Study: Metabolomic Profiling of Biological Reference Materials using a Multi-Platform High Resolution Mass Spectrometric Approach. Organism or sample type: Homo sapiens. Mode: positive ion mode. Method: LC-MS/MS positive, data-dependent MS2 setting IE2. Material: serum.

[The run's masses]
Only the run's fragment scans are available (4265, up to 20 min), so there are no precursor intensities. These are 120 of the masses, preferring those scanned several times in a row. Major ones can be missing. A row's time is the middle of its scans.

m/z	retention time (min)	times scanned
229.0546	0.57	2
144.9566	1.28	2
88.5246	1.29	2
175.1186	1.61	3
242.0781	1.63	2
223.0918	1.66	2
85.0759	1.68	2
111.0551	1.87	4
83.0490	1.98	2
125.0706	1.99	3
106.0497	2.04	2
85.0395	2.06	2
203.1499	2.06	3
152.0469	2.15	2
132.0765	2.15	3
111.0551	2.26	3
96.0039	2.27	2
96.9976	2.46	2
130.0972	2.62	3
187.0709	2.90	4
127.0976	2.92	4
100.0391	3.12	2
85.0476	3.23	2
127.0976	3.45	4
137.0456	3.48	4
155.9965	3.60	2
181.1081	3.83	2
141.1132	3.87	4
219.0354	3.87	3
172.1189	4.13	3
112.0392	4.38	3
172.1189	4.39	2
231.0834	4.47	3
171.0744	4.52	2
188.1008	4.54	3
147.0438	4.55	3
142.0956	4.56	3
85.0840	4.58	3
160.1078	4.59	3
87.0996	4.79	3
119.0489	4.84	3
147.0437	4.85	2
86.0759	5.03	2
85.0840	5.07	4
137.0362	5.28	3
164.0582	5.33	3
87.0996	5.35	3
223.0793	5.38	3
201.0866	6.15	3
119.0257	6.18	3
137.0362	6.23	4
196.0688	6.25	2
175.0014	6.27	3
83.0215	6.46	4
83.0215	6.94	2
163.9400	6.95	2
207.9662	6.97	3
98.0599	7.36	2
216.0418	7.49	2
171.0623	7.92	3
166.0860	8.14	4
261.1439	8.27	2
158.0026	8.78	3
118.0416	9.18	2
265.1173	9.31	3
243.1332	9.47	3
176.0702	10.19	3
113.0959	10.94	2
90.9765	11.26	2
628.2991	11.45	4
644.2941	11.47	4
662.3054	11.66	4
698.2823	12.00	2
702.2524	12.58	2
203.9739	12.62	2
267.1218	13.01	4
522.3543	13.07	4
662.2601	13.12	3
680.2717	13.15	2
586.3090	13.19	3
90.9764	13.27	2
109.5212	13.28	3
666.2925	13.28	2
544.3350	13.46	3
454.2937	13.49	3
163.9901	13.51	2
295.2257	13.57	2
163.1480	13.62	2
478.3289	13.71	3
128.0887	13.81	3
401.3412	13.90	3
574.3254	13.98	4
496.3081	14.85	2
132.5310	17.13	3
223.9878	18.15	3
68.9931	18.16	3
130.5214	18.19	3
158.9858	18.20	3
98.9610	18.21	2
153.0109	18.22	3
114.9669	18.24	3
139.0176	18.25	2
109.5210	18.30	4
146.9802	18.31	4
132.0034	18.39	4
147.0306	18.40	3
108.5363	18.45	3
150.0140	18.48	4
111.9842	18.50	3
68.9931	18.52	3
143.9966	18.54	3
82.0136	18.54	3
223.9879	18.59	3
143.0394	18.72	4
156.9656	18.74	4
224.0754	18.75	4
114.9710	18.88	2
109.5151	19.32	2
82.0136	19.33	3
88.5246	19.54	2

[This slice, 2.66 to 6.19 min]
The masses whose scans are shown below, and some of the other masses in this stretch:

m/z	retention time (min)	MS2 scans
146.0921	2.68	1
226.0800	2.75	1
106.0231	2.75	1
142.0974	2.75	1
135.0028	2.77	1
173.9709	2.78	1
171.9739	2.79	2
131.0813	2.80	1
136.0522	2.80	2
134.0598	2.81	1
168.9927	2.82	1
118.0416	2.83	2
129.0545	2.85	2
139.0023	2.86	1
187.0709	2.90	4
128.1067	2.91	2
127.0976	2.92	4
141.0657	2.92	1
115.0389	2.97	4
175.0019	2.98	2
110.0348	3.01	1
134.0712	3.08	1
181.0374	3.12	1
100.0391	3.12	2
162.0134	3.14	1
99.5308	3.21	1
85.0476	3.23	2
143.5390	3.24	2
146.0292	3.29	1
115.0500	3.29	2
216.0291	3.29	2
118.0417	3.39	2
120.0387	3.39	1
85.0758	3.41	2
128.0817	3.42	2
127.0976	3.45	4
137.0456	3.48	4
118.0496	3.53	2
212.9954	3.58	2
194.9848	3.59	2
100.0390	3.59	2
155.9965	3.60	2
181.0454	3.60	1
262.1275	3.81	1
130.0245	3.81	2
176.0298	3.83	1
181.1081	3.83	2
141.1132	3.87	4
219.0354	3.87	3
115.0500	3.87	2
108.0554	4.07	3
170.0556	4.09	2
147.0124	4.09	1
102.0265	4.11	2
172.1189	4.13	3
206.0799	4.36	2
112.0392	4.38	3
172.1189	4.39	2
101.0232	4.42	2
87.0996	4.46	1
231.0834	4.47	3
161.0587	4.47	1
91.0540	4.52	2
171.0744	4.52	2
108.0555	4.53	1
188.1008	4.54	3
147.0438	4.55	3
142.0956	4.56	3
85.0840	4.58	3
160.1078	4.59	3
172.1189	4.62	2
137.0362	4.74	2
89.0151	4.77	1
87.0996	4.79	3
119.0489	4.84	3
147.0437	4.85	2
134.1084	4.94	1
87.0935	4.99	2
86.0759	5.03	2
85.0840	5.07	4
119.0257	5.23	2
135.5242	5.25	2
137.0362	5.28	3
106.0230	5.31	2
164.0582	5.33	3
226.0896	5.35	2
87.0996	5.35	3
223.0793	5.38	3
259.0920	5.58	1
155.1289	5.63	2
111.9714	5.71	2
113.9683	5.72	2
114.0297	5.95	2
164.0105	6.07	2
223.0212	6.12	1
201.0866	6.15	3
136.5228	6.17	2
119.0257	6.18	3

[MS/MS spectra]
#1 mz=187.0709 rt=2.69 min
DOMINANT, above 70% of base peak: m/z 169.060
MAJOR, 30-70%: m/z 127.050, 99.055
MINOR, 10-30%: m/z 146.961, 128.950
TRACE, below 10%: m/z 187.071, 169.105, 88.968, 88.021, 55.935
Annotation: C7H11N2O4+; most likely C7H10N2O4 as [M+H]+. No structure assigned. (p = 0.75).
Ranked candidates for C7H10N2O4 [M+H]+: aspartyl-alanyl-diketopiperazine, CC1NC(=O)C(CC(=O)O)NC1=O (0.17); none of these (0.83)
Peak assignments: 99.055: C4H7N2O+ (loss of C3H4O3); 127.050: C5H7N2O2+ (loss of C2H4O2); 169.060: C7H9N2O3+ (loss of H2O); 187.071: C7H11N2O4+ (precursor)

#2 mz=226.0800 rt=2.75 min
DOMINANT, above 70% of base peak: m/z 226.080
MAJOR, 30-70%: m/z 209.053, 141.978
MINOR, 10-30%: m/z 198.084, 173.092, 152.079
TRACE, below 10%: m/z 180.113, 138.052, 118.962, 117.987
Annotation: Composition C7H13N3NaO4+; not identified further. (p = 0.99). Class: Carboxylic acids and derivatives.
Peak assignments: 138.052: C5H9NNaO2+ (loss of C2H4N2O2); 152.079: C5H11N3NaO+ (loss of C2H2O3); 173.092: C7H13N2O3+ (loss of NNaO); 198.084: C6H13N3NaO3+ (loss of CO); 209.053: C7H10N2NaO4+ (loss of NH3); 226.080: C7H13N3NaO4+ (precursor)

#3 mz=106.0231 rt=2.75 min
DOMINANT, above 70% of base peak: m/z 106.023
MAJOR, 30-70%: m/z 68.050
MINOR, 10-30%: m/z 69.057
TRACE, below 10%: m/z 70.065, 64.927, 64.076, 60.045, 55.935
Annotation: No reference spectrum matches. No formula scored well.

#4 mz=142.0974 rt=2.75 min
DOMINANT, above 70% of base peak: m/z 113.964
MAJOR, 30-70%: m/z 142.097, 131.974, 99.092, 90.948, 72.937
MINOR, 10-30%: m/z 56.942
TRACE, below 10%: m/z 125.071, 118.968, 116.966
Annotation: Reads as inorganic or metal-containing ion. (p = 0.80)

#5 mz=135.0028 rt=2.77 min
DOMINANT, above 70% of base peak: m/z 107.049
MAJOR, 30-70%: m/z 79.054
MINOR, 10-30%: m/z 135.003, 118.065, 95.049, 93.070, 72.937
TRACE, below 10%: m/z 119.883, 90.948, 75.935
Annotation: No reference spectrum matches. No formula scored well.

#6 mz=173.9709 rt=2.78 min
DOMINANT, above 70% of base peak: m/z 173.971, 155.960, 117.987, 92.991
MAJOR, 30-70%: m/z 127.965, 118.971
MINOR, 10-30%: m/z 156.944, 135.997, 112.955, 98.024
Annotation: Reads as inorganic or metal-containing ion. (p = 0.80)

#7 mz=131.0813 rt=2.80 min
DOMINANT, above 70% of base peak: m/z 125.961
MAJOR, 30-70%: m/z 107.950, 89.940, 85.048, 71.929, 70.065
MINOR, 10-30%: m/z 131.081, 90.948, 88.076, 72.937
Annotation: Composition C5H11N2O2+; not identified further. Another ion of the same compound would help confirm this. Much of the strong signal is not assigned to this ion.

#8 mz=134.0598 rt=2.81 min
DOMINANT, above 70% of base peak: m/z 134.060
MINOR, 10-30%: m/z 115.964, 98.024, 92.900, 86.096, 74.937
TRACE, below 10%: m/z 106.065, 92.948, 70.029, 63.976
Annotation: Ion formula probably C8H8NO+.

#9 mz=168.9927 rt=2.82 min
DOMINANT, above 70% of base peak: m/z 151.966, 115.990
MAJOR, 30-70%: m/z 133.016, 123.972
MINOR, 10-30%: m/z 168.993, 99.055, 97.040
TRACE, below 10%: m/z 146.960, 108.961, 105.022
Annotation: C4H7Cl2N2O+; most likely C4H6Cl2N2O as [M+H]+. No structure assigned. (p = 0.71).
Peak assignments: 99.055: C4H7N2O+ (loss of Cl2); 105.022: C3H6ClN2+ (loss of CHClO); 108.961: C3H3Cl2+ (loss of CH4N2O); 123.972: C3H4Cl2N+ (loss of CH3NO); 133.016: C4H6ClN2O+ (loss of HCl); 151.966: C4H4Cl2NO+ (loss of NH3); 168.993: C4H7Cl2N2O+ (precursor)

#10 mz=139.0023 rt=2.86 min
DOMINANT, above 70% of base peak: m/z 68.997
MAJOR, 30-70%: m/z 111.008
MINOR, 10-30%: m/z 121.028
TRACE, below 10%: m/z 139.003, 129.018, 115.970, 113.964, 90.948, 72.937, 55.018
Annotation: Composition C6H3O4+; not identified further. Another ion of the same compound would help confirm this. (p = 0.98).
Peak assignments: 55.018: C3H3O+ (loss of C3O3); 68.997: C3HO2+ (loss of C3H2O2); 111.008: C5H3O3+ (loss of CO); 139.003: C6H3O4+ (precursor)

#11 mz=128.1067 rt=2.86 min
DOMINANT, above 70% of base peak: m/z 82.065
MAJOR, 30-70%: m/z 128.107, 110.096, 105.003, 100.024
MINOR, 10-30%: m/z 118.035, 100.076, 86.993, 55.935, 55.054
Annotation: Composition C7H14NO+; not identified further. (p = 0.99).
Ranked candidates for C7H13NO [M+H]+: 3-imino-5-methylhexan-2-one, CC(=O)C(=N)CC(C)C (0.11); 1-(pyrrolidin-1-yl)propan-2-one, CC(=O)CN1CCCC1 (0.03); none of these (0.86)
Peak assignments: 55.054: C4H7+ (loss of C3H7NO); 82.065: C5H8N+ (loss of C2H6O); 100.076: C5H10NO+ (loss of C2H4); 110.096: C7H12N+ (loss of H2O); 128.107: C7H14NO+ (precursor)

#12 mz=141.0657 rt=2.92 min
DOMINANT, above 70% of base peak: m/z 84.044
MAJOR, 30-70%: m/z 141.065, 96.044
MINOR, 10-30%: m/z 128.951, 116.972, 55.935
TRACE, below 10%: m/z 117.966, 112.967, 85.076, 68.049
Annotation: Composition C6H9N2O2+; not identified further. (p = 0.99).
Peak assignments: 68.049: C4H6N+ (loss of C2H3NO2); 84.044: C4H6NO+ (loss of C2H3NO); 85.076: C4H9N2+ (loss of C2O2); 96.044: C5H6NO+ (loss of CH3NO); 141.065: C6H9N2O2+ (precursor)

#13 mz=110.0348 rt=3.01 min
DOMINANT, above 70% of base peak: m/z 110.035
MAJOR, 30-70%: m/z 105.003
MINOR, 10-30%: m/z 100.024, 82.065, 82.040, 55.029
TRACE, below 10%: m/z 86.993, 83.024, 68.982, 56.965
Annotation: Composition C4H4N3O+; not identified further. Another ion of the same compound would help confirm this.

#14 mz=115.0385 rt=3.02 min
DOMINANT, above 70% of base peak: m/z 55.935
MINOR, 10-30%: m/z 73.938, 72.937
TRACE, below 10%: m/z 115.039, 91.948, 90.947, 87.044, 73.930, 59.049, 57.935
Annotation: Ion formula probably C5H7O3+. This scan alone may not settle the call. Much of the strong signal is not assigned to this ion.

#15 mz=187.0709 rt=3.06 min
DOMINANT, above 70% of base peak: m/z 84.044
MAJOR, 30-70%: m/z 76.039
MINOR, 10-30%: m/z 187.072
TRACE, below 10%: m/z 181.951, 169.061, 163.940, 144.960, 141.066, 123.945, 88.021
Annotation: Composition C7H11N2O4+; not identified further. (p = 1.00). Class: Carboxylic acids and derivatives.
Ranked candidates: NC(CCC(=O)O)C(=O)NCC(=O)O as [M+H-H2O]+ (0.28); Pyroglutamylglycine, O=C(O)CNC(=O)C1CCC(O)=N1 as [M+H]+ (0.19); none of these (0.53)
Peak assignments: 76.039: C2H6NO2+ (loss of C5H5NO2); 84.044: C4H6NO+ (loss of C3H5NO3); 187.072: C7H11N2O4+ (precursor)

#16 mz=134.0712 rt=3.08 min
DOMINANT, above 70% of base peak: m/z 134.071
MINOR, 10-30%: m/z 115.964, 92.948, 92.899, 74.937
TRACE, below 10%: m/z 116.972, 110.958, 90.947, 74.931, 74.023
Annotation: Reads as inorganic or metal-containing ion. (p = 0.80)

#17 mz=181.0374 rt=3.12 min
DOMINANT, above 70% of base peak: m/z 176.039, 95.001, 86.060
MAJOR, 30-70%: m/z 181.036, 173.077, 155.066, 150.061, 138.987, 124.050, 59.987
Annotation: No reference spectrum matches. No formula scored well. Low-mass fragments fit 86.060 C4H8NO+.

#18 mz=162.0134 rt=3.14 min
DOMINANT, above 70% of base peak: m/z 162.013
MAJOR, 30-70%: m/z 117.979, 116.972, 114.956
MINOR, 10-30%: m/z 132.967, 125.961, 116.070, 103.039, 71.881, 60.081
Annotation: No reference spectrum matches. No formula scored well.

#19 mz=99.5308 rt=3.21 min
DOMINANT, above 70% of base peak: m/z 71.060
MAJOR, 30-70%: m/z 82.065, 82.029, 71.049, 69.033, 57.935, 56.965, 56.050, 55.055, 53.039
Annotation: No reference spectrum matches. No formula scored well.

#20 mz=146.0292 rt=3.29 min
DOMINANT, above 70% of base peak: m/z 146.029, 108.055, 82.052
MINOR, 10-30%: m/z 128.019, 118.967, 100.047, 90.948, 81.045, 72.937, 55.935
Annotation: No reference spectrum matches. No formula scored well. Losses from the precursor: H2O to 128.019.

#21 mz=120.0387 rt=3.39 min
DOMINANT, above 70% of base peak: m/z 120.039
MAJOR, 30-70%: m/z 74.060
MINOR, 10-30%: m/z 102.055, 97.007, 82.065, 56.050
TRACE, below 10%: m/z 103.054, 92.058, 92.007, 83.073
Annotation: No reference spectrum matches. No formula scored well.

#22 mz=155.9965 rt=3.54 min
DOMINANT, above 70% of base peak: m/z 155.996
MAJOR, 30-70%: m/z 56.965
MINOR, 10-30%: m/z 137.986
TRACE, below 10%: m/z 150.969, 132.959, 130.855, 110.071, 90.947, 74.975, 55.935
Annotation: Reads as inorganic or metal-containing ion. (p = 0.80)

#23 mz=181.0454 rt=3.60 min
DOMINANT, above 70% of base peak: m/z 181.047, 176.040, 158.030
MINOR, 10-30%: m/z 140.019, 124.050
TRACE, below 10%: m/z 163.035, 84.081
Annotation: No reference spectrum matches. No formula scored well.

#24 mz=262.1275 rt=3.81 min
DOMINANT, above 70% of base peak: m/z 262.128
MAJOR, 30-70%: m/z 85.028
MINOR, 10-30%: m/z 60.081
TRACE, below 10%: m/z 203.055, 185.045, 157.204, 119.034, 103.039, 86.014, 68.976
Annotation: Level 3: CAR 4:1;O2 | C11H19NO6 | [M+H]+.
Peak assignments: 60.081: C3H10N+; 85.028: C4H5O2+ (loss of C7H15NO4); 103.039: C4H7O3+ (loss of C7H13NO3); 119.034: C4H7O4+ (loss of C7H13NO2); 185.045: C8H9O5+; 203.055: C8H11O6+ (loss of C3H9N); 262.128: C11H20NO6+ (precursor)

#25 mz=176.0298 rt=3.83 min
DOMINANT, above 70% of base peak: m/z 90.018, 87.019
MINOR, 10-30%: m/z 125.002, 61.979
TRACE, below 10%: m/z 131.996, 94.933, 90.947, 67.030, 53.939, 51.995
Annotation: Ion formula probably C4H6N3O5+. May be an in-source fragment. (p = 0.72).
Peak assignments: 67.030: C3H3N2+ (loss of CH3NO5); 87.019: C2H3N2O2+ (loss of C2H3NO3); 90.018: C2H4NO3+ (loss of C2H2N2O2)

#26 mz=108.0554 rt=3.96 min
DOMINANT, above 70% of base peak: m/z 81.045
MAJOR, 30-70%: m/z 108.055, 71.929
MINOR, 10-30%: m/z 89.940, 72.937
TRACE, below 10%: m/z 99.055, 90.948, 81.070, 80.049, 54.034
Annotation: C5H6N3+; most likely C5H5N3 as [M+H]+. No structure assigned. (p = 0.89).
Ranked candidates for C5H5N3 [M+H]+: 2-(1H-pyrazol-5-yl)acetonitrile, N#CCc1ccn[nH]1 (0.07); 2-(1H-imidazol-5-yl)acetonitrile, N#CCc1cnc[nH]1 (0.07); none of these (0.86)
Peak assignments: 81.045: C4H5N2+ (loss of HCN); 108.055: C5H6N3+ (precursor)

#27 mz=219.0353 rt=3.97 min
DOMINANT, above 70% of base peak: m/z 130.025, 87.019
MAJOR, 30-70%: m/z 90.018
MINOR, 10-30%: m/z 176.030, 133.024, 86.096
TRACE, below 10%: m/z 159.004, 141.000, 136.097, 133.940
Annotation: C5H7N4O6+; most likely C5H6N4O6 as [M+H]+. No structure assigned. (p = 0.83). Class: Carboxylic acids and derivatives.
Ranked candidates for C5H6N4O6 [M+H]+: NC(=O)NC(=O)NC(=O)NC(=O)C(=O)O (in silico) (0.14); none of these (0.86)
Peak assignments: 87.019: C2H3N2O2+ (loss of C3H4N2O4); 90.018: C2H4NO3+ (loss of C3H3N3O3); 130.025: C3H4N3O3+ (loss of C2H3NO3); 133.024: C3H5N2O4+ (loss of C2H2N2O2); 159.004: C4H3N2O5+ (loss of CH4N2O); 176.030: C4H6N3O5+ (loss of HNCO)

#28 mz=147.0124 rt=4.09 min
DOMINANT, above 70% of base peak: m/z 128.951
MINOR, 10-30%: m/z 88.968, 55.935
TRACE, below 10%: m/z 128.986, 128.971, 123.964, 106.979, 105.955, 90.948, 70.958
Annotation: Reads as inorganic or metal-containing ion. (p = 0.80)

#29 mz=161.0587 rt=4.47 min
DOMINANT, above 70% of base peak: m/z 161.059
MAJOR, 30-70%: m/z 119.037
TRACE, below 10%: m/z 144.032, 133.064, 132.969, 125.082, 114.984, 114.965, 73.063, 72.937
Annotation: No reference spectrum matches. Formula candidates: C5H10ClN4+ 0.11. Low-mass fragments fit 125.082 C5H9N4+.

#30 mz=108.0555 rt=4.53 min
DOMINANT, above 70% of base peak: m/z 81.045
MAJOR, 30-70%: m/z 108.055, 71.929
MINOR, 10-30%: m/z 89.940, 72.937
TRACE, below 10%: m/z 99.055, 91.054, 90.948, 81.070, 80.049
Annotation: C5H6N3+; most likely C5H5N3 as [M+H]+. No structure assigned. (p = 0.89).
Ranked candidates for C5H5N3 [M+H]+: 2-(1H-pyrazol-5-yl)acetonitrile, N#CCc1ccn[nH]1 (0.07); 2-(1H-imidazol-5-yl)acetonitrile, N#CCc1cnc[nH]1 (0.07); none of these (0.86)
Peak assignments: 81.045: C4H5N2+ (loss of HCN); 108.055: C5H6N3+ (precursor)

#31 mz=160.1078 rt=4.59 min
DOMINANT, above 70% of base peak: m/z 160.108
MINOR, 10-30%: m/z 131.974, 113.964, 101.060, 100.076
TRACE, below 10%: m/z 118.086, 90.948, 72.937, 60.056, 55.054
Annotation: C6H14N3O2+; most likely C6H13N3O2 as [M+H]+. No structure assigned. (p = 0.94).
Ranked candidates for C6H13N3O2 [M+H]+: delta-guanidinovaleric acid, N=C(N)NCCCCC(=O)O (0.49); none of these (0.51)
Peak assignments: 55.054: C4H7+ (loss of C2H7N3O2); 100.076: C5H10NO+ (loss of CH4N2O); 101.060: C5H9O2+ (loss of CH5N3); 118.086: C5H12NO2+ (loss of CH2N2); 160.108: C6H14N3O2+ (precursor)

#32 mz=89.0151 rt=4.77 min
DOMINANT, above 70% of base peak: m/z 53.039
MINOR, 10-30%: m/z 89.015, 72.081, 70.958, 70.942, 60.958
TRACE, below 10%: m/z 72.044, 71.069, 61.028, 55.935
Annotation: C4H6Cl+; most likely C4H5Cl as [M+H]+. No structure assigned. (p = 0.75).
Ranked candidates for C4H5Cl [M+H]+: Chloroprene, C=CC(=C)Cl (0.18); 1-(chloromethyl)cyclopropene, ClCC1=CC1 (0.11); 1-chloro-2-methylcyclopropene, CC1=C(Cl)C1 (0.09); 1-chlorobut-2-yne, CC#CCCl (0.08); 3-chlorocyclobutene, ClC1C=CC1 (0.06); none of these (0.48)
Peak assignments: 53.039: C4H5+ (loss of HCl); 89.015: C4H6Cl+ (precursor)

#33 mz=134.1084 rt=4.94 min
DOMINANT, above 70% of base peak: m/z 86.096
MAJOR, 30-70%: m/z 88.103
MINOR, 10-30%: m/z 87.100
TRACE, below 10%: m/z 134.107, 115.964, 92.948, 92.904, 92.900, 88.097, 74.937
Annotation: C6H14NO2+; most likely C6H13NO2 as [M+H]+. No structure assigned. (p = 0.82) Class: Carboxylic acids and derivatives. What was isolated is the M+2 isotope of that ion.

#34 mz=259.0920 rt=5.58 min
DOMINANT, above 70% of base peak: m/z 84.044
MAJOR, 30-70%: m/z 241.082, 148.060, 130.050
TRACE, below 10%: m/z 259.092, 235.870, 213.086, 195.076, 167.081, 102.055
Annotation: Composition C10H15N2O6+; not identified further. (p = 1.00). Class: Carboxylic acids and derivatives.
Peak assignments: 84.044: C4H6NO+ (loss of C6H9NO5); 102.055: C4H8NO2+ (loss of C6H7NO4); 130.050: C5H8NO3+ (loss of C5H7NO3); 148.060: C5H10NO4+ (loss of C5H5NO2); 167.081: C8H11N2O2+ (loss of C2H4O4); 195.076: C9H11N2O3+ (loss of CH2O2 + H2O); 213.086: C9H13N2O4+ (loss of CH2O2); 241.082: C10H13N2O5+ (loss of H2O); 259.092: C10H15N2O6+ (precursor)

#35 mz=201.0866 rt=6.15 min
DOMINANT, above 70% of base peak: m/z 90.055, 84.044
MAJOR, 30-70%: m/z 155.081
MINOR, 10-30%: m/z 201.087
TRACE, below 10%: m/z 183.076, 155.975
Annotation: Composition C8H13N2O4+; not identified further. (p = 1.00). Class: Carboxylic acids and derivatives.
Peak assignments: 84.044: C4H6NO+ (loss of C4H7NO3); 90.055: C3H8NO2+ (loss of C5H5NO2); 155.081: C7H11N2O2+ (loss of CH2O2); 201.087: C8H13N2O4+ (precursor)

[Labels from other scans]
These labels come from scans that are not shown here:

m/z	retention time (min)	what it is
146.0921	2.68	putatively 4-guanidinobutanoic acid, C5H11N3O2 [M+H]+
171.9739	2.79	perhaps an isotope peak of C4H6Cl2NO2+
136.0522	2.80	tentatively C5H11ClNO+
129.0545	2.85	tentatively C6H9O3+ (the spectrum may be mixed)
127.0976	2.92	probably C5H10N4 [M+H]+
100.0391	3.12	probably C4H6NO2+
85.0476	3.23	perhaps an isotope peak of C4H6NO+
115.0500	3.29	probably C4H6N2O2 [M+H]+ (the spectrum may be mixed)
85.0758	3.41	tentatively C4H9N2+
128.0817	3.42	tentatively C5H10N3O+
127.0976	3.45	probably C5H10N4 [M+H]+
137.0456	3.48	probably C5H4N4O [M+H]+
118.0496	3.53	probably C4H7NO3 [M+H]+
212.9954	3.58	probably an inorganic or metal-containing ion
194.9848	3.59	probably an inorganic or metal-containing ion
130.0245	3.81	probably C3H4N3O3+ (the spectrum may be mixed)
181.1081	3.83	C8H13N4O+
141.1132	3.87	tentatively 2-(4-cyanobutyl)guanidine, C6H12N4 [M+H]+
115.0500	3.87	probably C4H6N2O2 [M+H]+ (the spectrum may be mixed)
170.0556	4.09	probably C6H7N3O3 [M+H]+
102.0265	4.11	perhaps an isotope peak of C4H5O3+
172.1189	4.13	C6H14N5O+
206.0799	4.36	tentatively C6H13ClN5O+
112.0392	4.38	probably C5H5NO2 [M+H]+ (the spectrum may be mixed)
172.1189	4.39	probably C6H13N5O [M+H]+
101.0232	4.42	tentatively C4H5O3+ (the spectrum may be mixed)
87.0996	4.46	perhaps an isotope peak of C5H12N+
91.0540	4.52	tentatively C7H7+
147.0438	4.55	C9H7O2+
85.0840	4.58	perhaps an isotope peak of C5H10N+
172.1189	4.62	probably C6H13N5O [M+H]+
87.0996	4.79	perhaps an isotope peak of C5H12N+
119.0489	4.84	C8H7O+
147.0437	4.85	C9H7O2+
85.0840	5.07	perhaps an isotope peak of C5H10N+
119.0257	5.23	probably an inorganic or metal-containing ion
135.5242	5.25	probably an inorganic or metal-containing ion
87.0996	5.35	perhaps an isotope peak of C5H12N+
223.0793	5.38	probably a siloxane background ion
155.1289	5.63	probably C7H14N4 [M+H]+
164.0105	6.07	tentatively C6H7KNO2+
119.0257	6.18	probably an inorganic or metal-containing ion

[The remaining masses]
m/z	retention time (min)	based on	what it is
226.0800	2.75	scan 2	C7H13N3NaO4+
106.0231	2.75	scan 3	unknown
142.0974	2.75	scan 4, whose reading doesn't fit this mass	unknown
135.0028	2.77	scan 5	unknown
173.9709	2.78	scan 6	probably an inorganic or metal-containing ion
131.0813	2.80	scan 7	probably C5H11N2O2+ (the spectrum may be mixed)
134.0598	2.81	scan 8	tentatively C8H8NO+
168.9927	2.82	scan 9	probably C4H6Cl2N2O [M+H]+
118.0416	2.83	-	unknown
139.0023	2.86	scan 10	probably C6H3O4+
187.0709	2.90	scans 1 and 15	probably C7H10N2O4 [M+H]+
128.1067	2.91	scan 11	C7H14NO+
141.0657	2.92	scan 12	C6H9N2O2+
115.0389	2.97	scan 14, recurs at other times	tentatively C5H7O3+ (the spectrum may be mixed) (perhaps background, or a peak's tail)
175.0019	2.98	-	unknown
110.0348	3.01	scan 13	probably C4H4N3O+
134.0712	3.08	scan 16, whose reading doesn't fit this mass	unknown
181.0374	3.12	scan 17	unknown
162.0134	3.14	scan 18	unknown
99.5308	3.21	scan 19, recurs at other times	unknown (perhaps background, or a peak's tail)
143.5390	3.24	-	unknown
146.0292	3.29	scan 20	unknown
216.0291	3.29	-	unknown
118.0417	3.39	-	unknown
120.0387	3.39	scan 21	unknown
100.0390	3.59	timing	probably [M+H-H2O]+ of the molecule that gives 118.0496 (C4H7NO3)
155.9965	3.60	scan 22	probably an inorganic or metal-containing ion
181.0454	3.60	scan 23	unknown
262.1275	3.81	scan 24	CAR 4:1;O2, C11H19NO6 [M+H]+
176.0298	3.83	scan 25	tentatively C4H6N3O5+
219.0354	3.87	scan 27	probably C5H6N4O6 [M+H]+
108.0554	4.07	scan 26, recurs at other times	probably C5H5N3 [M+H]+ (perhaps background, or a peak's tail)
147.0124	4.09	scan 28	probably an inorganic or metal-containing ion
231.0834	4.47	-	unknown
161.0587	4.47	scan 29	unknown
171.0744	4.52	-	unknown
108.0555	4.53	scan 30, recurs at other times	probably C5H5N3 [M+H]+ (perhaps background, or a peak's tail)
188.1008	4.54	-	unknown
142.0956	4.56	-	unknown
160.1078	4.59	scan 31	probably C6H13N3O2 [M+H]+
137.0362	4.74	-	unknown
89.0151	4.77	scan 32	probably C4H5Cl [M+H]+
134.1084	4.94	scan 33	perhaps an isotope peak of C6H14NO2+
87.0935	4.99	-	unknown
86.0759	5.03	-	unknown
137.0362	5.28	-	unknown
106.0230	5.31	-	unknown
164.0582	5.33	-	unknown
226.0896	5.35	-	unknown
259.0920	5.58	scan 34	C10H15N2O6+
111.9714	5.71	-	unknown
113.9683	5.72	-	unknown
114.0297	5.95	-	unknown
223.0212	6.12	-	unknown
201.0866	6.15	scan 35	C8H13N2O4+
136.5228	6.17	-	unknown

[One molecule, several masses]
- At 3.53 min, 2 masses probably come from one molecule, C4H7NO3: 118.0496 [M+H]+ and 100.0390 [M+H-H2O]+.